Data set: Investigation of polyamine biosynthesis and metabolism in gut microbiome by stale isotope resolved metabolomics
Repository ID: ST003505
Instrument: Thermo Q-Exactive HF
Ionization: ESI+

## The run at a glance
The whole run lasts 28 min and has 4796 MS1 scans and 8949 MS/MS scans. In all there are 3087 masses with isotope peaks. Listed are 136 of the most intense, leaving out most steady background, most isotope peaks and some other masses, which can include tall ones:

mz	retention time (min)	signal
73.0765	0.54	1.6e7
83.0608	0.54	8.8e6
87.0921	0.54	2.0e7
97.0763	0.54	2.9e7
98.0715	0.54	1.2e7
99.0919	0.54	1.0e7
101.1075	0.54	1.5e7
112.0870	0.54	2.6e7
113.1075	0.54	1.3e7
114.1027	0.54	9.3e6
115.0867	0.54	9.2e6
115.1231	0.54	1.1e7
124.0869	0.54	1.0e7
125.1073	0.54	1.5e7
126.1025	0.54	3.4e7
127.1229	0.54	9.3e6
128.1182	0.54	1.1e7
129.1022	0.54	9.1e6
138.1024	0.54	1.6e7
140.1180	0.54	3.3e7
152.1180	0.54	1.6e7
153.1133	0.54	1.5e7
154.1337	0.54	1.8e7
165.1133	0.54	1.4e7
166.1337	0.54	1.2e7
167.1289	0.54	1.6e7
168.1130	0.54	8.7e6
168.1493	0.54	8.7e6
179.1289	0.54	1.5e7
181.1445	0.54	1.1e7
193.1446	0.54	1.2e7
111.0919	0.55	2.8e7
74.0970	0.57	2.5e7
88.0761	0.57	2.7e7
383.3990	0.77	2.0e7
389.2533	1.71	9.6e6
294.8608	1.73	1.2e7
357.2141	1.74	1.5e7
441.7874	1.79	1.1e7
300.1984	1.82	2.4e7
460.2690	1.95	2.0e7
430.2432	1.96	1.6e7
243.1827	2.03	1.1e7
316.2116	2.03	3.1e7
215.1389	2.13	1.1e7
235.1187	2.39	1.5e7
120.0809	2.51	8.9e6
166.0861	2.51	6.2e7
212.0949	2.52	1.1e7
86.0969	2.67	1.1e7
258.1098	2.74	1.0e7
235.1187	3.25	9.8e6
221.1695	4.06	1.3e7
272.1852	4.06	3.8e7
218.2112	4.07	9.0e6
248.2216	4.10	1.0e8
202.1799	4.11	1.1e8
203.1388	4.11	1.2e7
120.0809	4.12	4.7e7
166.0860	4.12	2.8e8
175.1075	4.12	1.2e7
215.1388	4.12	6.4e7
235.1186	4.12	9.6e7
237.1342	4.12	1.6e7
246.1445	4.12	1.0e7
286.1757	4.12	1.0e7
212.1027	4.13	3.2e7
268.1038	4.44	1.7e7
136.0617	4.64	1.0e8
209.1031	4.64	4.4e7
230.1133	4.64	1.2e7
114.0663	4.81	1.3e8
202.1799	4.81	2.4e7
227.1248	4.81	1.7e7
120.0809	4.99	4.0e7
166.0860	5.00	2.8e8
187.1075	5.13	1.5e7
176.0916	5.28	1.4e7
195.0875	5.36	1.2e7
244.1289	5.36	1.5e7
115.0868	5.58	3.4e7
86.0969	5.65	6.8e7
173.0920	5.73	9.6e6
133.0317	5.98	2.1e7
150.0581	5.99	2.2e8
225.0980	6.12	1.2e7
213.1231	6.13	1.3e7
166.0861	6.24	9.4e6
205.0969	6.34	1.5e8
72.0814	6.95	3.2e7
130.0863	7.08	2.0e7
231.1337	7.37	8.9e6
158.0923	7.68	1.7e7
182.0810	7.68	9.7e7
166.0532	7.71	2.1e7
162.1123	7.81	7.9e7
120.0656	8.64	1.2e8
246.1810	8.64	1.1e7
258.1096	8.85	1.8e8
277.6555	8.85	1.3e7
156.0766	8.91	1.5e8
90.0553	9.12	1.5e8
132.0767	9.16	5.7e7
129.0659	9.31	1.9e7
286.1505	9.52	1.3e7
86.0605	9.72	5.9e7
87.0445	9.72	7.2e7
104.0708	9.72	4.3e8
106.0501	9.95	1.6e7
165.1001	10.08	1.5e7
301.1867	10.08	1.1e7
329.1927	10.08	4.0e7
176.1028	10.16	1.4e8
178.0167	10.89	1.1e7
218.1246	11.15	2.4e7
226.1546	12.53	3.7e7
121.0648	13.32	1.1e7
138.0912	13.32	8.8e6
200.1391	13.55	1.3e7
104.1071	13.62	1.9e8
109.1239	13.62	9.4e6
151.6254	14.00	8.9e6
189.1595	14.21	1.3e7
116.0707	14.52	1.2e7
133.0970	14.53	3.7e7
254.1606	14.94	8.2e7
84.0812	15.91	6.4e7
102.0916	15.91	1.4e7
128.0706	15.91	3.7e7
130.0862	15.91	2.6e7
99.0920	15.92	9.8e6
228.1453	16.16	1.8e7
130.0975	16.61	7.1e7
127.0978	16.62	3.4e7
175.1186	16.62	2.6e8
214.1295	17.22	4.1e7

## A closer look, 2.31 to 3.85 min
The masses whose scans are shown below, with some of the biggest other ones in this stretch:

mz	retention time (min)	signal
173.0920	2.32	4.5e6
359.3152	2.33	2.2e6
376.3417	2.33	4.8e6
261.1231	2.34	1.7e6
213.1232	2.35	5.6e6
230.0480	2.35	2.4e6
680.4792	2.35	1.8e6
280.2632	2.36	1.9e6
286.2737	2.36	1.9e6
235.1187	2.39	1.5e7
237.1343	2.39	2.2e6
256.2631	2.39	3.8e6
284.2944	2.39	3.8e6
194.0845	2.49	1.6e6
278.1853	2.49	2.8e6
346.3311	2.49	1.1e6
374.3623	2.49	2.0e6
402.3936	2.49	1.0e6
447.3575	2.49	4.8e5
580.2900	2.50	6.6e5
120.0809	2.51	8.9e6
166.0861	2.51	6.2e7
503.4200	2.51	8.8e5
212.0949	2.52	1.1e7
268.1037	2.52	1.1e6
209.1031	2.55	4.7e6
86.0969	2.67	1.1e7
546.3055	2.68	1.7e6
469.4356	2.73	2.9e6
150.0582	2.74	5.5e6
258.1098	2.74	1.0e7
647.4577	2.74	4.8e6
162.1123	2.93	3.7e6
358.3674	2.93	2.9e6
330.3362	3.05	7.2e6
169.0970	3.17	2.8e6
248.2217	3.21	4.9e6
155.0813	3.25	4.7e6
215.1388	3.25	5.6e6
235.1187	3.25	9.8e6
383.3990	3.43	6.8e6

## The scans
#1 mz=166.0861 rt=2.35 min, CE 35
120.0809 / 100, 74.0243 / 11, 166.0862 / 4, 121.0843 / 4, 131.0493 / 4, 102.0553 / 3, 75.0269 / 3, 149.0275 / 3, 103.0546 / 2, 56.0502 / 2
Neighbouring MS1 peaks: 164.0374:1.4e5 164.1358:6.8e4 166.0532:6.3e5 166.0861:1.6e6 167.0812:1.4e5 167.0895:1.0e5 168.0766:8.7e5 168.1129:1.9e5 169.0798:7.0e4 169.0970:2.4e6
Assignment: Composition C9H12NO2+; not identified further. Likely class: Carboxylic acids and derivatives.
Peak assignments: 166.0862 = C9H12NO2+ (precursor); 120.0809 = C8H10N+; 74.0243 = C2H4NO2+

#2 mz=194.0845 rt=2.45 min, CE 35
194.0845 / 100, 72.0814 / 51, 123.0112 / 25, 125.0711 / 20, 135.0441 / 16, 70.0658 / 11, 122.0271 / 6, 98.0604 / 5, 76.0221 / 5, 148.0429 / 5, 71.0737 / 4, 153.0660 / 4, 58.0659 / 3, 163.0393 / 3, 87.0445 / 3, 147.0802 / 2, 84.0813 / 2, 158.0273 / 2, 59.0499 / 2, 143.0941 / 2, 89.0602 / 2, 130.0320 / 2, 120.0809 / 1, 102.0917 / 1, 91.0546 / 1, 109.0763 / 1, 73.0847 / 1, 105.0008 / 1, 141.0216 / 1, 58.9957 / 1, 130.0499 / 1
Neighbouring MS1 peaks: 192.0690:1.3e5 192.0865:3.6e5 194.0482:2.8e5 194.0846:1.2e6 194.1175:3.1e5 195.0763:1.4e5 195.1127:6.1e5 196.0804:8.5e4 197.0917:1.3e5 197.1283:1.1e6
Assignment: Ion C7H16NO3S+, likely [M+H-H2O]+ of C7H17NO4S; structure open. A better scan would help confirm this.
Peak assignments: 194.0845 = C7H16NO3S+ (precursor); 148.0429 = C5H10NO2S+; 123.0112 = C3H7O3S+; 122.0271 = C3H8NO2S+; 98.0604 = C5H8NO+; 87.0445 = C4H7O2+; 84.0813 = C5H10N+; 76.0221 = C2H6NS+; 72.0814 = C4H10N+; 70.0658 = C4H8N+; 58.0659 = C3H8N+
Candidates for C7H17NO4S [M+H-H2O]+, with the chance of each: 3-[2-hydroxypropyl(methyl)amino]propane-1-sulfonic acid, CC(O)CN(C)CCCS(=O)(=O)O, p=32%; other, p=68%

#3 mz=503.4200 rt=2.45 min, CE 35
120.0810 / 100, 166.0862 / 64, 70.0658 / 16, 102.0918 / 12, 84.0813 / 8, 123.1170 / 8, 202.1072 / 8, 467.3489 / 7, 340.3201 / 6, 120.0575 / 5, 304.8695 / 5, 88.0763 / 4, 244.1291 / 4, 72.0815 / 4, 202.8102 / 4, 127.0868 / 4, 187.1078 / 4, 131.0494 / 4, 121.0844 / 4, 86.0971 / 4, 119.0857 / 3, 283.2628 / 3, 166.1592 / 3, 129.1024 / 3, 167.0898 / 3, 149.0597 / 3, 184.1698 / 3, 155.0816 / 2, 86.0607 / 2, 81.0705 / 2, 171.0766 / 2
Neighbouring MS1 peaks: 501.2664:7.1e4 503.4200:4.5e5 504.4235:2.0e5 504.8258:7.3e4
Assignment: Ion C31H55N2O3+, likely [M+NH4]+ of C31H51NO3; structure open.
Peak assignments: 187.1078 = C8H15N2O3+; 166.0862 = C9H12NO2+; 131.0494 = C9H7O+; 127.0868 = C6H11N2O+; 123.1170 = C9H15+; 120.0810 = C8H10N+; 102.0918 = C5H12NO+; 88.0763 = C4H10NO+; 84.0813 = C5H10N+; 72.0815 = C4H10N+; 70.0658 = C4H8N+

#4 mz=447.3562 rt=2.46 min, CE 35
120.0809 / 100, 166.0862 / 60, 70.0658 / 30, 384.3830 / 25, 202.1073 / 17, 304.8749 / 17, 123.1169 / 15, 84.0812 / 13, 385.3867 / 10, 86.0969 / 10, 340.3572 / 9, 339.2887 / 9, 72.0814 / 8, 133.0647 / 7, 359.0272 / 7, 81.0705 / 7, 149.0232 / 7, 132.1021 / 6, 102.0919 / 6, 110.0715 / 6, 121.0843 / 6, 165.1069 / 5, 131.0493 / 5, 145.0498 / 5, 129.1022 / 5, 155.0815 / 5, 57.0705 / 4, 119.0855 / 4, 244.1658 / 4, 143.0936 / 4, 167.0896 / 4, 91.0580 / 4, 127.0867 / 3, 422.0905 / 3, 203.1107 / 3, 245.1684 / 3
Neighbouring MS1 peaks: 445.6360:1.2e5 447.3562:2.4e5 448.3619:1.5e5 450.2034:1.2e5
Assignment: Probably FA 18:1 amide of phenylalanine, C27H43NO3, as [M+NH4]+.
Peak assignments: 166.0862 = C9H12NO2+; 155.0815 = C7H11N2O2+; 149.0232 = C8H5O3+; 133.0647 = C9H9O+; 132.1021 = C6H14NO2+; 131.0493 = C9H7O+; 129.1022 = C6H13N2O+; 123.1169 = C9H15+; 120.0809 = C8H10N+; 119.0855 = C9H11+; 102.0919 = C5H12NO+; 86.0969 = C5H12N+; 84.0812 = C5H10N+; 81.0705 = C6H9+; 72.0814 = C4H10N+; 70.0658 = C4H8N+; 57.0705 = C4H9+

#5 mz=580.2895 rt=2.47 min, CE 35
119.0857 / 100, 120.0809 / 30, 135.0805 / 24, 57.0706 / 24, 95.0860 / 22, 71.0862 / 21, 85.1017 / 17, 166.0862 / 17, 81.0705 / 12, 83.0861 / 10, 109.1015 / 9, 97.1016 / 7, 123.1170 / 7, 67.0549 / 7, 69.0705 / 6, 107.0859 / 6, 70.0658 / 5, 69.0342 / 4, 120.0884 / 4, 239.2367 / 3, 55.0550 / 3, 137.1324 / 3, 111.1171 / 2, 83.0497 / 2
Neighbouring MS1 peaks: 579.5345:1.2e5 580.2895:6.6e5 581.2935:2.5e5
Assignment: Candidate ion formulas, none certain: C33H42NO8+ 0.75. Assuming C33H42NO8+: assigned ions: 166.0862 C9H12NO2+, 135.0805 C9H11O+, 123.1170 C9H15+, 120.0809 C8H10N+, 119.0857 C9H11+, 109.1015 C8H13+, 107.0859 C8H11+, 97.1016 C7H13+, 95.0860 C7H11+, 85.1017 C6H13+, 83.0861 C6H11+, 81.0705 C6H9+, 71.0862 C5H11+, 70.0658 C4H8N+, 69.0705 C5H9+, 67.0549 C5H7+, 57.0706 C4H9+. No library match.

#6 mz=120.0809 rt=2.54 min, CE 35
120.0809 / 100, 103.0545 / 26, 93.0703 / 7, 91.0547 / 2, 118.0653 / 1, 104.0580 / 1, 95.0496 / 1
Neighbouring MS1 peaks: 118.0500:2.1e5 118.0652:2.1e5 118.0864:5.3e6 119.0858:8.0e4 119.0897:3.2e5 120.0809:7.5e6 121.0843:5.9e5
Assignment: Composition C8H10N+; not identified further. May be an in-source fragment.
Peak assignments: 120.0809 = C8H10N+ (precursor); 103.0545 = C8H7+; 93.0703 = C7H9+; 91.0547 = C7H7+

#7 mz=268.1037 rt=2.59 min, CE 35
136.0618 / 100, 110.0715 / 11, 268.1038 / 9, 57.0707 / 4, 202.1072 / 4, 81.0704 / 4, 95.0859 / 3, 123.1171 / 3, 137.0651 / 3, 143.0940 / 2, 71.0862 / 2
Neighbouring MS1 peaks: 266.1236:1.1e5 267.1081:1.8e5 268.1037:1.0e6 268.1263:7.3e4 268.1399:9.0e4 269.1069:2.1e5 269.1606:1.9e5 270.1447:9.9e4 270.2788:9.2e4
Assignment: Likely Adenosine, Nc1ncnc2c1ncn2C1OC(CO)C(O)C1O or a close isomer (C10H13N5O4, [M+H]+). Likely class: Purine nucleosides.
Peak assignments: 268.1038 = C10H14N5O4+ (precursor); 136.0618 = C5H6N5+; 110.0715 = C5H8N3+; 57.0707 = C4H9+
Candidates for C10H13N5O4 [M+H]+, with the chance of each: Adenosine, Nc1ncnc2c1ncn2C1OC(CO)C(O)C1O, p=43%; other, p=57%

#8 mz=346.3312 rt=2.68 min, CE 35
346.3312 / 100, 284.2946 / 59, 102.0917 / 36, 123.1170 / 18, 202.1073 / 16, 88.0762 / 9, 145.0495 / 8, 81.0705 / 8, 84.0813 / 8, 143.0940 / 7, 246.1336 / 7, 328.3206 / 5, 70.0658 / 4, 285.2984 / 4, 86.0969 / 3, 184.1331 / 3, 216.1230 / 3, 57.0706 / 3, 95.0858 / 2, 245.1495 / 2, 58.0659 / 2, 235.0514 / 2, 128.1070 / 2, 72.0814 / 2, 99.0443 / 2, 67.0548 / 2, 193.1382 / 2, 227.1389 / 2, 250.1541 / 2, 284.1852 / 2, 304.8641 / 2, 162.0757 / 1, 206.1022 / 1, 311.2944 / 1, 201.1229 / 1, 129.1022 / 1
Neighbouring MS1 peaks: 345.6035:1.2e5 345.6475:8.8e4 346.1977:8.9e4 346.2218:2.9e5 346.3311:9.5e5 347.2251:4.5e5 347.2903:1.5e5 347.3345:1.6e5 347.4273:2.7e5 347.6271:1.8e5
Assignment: Composition C20H44NO3+; not identified further.
Peak assignments: 346.3312 = C20H44NO3+ (precursor); 328.3206 = C20H42NO2+; 284.2946 = C18H38NO+; 123.1170 = C9H15+; 102.0917 = C5H12NO+; 95.0858 = C7H11+; 88.0762 = C4H10NO+; 86.0969 = C5H12N+; 84.0813 = C5H10N+; 81.0705 = C6H9+; 70.0658 = C4H8N+; 57.0706 = C4H9+
Candidates, with the chance of each: 2-[2-(2-hydroxyethoxy)ethyl-tetradecylamino]ethanol, CCCCCCCCCCCCCCN(CCO)CCOCCO as [M+H]+, p=25%; Glycol stearate, CCCCCCCCCCCCCCCCCC(=O)OCCO as [M+NH4]+, p=3%; other, p=72%

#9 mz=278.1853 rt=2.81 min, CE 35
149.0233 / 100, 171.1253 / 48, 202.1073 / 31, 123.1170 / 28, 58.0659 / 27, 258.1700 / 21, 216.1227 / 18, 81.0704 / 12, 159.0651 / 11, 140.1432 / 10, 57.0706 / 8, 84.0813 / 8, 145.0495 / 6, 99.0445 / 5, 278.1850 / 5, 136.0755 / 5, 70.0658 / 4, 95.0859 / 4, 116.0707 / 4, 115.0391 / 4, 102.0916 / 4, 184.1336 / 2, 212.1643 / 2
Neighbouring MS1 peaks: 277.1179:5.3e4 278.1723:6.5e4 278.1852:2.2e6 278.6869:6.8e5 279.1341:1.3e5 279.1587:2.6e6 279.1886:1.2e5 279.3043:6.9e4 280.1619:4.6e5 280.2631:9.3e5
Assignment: Small ions: 140.1432 C9H18N+, 123.1170 C9H15+, 99.0445 C5H7O2+, 84.0813 C5H10N+, 81.0704 C6H9+, 58.0659 C3H8N+, 57.0706 C4H9+. No confident formula. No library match.

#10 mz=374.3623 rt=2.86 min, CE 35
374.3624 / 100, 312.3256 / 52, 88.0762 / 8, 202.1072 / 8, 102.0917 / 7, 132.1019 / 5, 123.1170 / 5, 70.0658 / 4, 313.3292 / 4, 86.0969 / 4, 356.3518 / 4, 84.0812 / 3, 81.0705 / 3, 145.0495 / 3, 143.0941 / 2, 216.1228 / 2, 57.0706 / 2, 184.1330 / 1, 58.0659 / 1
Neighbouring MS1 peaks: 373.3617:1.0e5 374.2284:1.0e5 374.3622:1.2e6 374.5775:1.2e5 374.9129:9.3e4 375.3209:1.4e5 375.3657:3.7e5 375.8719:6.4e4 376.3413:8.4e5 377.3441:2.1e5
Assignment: Composition C22H48NO3+; not identified further.

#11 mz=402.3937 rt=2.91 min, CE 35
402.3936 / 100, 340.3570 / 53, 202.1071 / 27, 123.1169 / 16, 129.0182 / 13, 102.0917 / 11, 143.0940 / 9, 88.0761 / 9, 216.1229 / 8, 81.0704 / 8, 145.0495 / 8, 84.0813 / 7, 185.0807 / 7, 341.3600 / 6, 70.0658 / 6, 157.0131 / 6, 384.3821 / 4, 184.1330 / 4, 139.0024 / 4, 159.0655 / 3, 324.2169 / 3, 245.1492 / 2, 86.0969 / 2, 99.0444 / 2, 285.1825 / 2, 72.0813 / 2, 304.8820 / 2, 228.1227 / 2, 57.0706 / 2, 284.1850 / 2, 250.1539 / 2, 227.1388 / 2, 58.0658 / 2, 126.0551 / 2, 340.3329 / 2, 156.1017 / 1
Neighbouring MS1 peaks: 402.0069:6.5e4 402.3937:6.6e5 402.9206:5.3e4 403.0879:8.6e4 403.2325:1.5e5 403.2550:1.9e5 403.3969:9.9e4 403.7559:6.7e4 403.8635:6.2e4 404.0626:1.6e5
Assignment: Ion C24H52NO3+, likely [M+H]+ of C24H51NO3; structure open.
Peak assignments: 402.3936 = C24H52NO3+ (precursor); 340.3570 = C22H46NO+; 123.1169 = C9H15+; 102.0917 = C5H12NO+; 99.0444 = C5H7O2+; 88.0761 = C4H10NO+; 86.0969 = C5H12N+; 84.0813 = C5H10N+; 81.0704 = C6H9+; 72.0813 = C4H10N+; 70.0658 = C4H8N+; 57.0706 = C4H9+
Candidates for C24H51NO3 [M+H]+, with the chance of each: 2-[2-(2-hydroxyethoxy)ethyl-octadecylamino]ethanol, CCCCCCCCCCCCCCCCCCN(CCO)CCOCCO, p=29%; other, p=71%

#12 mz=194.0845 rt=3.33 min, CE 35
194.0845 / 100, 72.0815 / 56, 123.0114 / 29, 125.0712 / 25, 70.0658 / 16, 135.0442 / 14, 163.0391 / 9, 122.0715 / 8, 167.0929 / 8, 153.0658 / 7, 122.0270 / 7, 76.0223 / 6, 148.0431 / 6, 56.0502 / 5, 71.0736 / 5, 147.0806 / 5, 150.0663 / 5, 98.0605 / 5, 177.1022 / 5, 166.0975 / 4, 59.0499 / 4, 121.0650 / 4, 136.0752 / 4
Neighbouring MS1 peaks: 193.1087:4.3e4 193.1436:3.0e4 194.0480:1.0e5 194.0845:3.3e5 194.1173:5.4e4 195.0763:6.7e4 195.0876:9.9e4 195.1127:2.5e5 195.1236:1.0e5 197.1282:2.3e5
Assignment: Small ions: 72.0815 C4H10N+, 70.0658 C4H8N+, 59.0499 C3H7O+, 56.0502 C3H6N+. Possible markers: 70.0658 (proline immonium). No confident formula. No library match.

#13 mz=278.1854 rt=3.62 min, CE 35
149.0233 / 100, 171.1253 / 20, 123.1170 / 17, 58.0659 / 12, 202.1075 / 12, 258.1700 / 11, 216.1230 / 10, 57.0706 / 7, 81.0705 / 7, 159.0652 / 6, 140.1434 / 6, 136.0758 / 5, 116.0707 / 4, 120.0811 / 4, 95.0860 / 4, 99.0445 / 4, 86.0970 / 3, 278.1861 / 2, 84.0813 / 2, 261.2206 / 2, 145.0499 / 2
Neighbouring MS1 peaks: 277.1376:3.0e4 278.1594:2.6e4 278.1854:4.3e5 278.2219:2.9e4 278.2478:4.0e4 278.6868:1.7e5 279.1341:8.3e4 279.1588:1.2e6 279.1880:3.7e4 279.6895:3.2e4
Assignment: Small ions: 140.1434 C9H18N+, 136.0758 C8H10NO+, 123.1170 C9H15+, 81.0705 C6H9+, 58.0659 C3H8N+, 57.0706 C4H9+. No confident formula. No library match.

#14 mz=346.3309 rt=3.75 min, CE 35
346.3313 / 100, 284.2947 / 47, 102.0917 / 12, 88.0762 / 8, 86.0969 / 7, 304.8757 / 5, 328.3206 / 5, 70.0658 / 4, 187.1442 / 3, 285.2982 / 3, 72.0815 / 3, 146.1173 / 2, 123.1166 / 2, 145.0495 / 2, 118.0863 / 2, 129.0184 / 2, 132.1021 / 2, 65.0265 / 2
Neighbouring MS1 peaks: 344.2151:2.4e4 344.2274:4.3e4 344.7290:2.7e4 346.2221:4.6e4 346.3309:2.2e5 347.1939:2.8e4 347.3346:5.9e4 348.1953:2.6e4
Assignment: Tentatively 2-[2-(2-hydroxyethoxy)ethyl-tetradecylamino]ethanol, CCCCCCCCCCCCCCN(CCO)CCOCCO or a related isomer (C20H43NO3, [M+H]+).
Peak assignments: 346.3313 = C20H44NO3+ (precursor); 328.3206 = C20H42NO2+; 284.2947 = C18H38NO+; 146.1173 = C7H16NO2+; 123.1166 = C9H15+; 118.0863 = C5H12NO2+; 102.0917 = C5H12NO+; 88.0762 = C4H10NO+; 86.0969 = C5H12N+; 72.0815 = C4H10N+; 70.0658 = C4H8N+

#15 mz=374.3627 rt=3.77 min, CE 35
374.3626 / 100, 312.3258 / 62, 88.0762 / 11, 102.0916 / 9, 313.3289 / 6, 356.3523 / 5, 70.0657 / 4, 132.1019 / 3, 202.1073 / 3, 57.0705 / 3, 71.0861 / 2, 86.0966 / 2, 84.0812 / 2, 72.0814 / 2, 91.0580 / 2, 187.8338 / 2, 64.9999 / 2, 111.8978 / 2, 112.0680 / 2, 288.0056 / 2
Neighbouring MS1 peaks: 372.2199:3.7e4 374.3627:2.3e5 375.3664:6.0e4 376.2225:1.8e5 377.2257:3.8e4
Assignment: Tentatively 2-[hexadecyl-[2-(2-hydroxyethoxy)ethyl]amino]ethanol, CCCCCCCCCCCCCCCCN(CCO)CCOCCO or a related isomer (C22H47NO3, [M+H]+).
Peak assignments: 374.3626 = C22H48NO3+ (precursor); 356.3523 = C22H46NO2+; 312.3258 = C20H42NO+; 132.1019 = C6H14NO2+; 102.0916 = C5H12NO+; 88.0762 = C4H10NO+; 70.0657 = C4H8N+; 57.0705 = C4H9+

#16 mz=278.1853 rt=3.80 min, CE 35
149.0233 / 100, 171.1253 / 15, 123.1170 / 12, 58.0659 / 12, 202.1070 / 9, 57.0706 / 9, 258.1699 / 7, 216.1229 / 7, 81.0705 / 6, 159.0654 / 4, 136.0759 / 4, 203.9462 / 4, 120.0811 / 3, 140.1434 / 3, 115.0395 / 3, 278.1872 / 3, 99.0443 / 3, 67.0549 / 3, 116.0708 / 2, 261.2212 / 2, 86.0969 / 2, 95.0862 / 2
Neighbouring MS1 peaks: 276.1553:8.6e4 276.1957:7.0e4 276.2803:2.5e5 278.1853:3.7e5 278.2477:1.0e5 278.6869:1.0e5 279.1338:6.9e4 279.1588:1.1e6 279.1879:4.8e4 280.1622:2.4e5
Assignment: Small ions: 123.1170 C9H15+, 81.0705 C6H9+, 58.0659 C3H8N+, 57.0706 C4H9+. No confident formula. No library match.

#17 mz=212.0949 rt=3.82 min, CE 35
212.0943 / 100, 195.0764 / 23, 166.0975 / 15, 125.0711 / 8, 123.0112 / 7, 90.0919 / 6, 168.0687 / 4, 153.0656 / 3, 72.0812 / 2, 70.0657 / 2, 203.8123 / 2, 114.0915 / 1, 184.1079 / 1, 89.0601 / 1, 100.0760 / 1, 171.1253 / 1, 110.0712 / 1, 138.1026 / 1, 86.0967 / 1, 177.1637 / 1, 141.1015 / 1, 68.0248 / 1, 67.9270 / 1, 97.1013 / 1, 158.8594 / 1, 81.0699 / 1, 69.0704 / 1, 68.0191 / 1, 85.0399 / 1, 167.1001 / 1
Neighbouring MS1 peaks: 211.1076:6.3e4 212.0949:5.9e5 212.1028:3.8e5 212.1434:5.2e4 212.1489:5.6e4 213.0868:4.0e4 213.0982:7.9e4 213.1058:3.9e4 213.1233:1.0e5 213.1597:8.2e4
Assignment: Tentative composition C7H18NO4S+.

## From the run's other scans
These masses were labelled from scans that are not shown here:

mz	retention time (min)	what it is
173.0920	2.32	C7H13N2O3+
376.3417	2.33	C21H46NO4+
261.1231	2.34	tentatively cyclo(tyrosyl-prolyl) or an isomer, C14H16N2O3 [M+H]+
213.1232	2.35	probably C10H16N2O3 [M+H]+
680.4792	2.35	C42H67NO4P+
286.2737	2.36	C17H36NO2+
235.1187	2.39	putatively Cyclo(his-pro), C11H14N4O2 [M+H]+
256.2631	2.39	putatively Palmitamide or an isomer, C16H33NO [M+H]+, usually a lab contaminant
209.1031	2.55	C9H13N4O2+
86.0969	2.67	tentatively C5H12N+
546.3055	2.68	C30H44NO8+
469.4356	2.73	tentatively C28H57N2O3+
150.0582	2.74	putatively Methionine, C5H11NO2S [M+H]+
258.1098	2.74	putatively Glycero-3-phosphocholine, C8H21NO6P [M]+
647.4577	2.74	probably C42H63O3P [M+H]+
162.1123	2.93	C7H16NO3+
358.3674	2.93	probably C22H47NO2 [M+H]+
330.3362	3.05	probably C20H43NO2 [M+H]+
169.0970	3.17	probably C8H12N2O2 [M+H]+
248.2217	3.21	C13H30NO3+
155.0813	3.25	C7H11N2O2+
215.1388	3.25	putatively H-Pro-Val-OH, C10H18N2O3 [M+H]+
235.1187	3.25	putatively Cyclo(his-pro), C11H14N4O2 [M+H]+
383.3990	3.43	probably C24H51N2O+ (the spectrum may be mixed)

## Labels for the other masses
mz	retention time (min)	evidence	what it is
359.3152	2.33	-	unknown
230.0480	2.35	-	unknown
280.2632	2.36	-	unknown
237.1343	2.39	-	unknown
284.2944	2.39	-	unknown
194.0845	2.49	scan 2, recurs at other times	probably C7H17NO4S [M+H-H2O]+ (perhaps background, or a peak's tail)
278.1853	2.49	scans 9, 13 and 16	unknown
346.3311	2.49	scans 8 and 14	tentatively 2-[2-(2-hydroxyethoxy)ethyl-tetradecylamino]ethanol or an isomer, C20H43NO3 [M+H]+, usually a lab contaminant
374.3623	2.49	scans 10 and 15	tentatively 2-[hexadecyl-[2-(2-hydroxyethoxy)ethyl]amino]ethanol or an isomer, C22H47NO3 [M+H]+, usually a lab contaminant
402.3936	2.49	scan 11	probably C24H51NO3 [M+H]+
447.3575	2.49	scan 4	likely FA 18:1 amide of phenylalanine, C27H43NO3 [M+NH4]+
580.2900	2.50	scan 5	unknown
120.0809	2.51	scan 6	C8H10N+
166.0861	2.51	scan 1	C9H12NO2+
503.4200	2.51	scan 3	probably C31H51NO3 [M+NH4]+
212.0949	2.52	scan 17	tentatively C7H18NO4S+
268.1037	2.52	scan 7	likely Adenosine or an isomer, C10H13N5O4 [M+H]+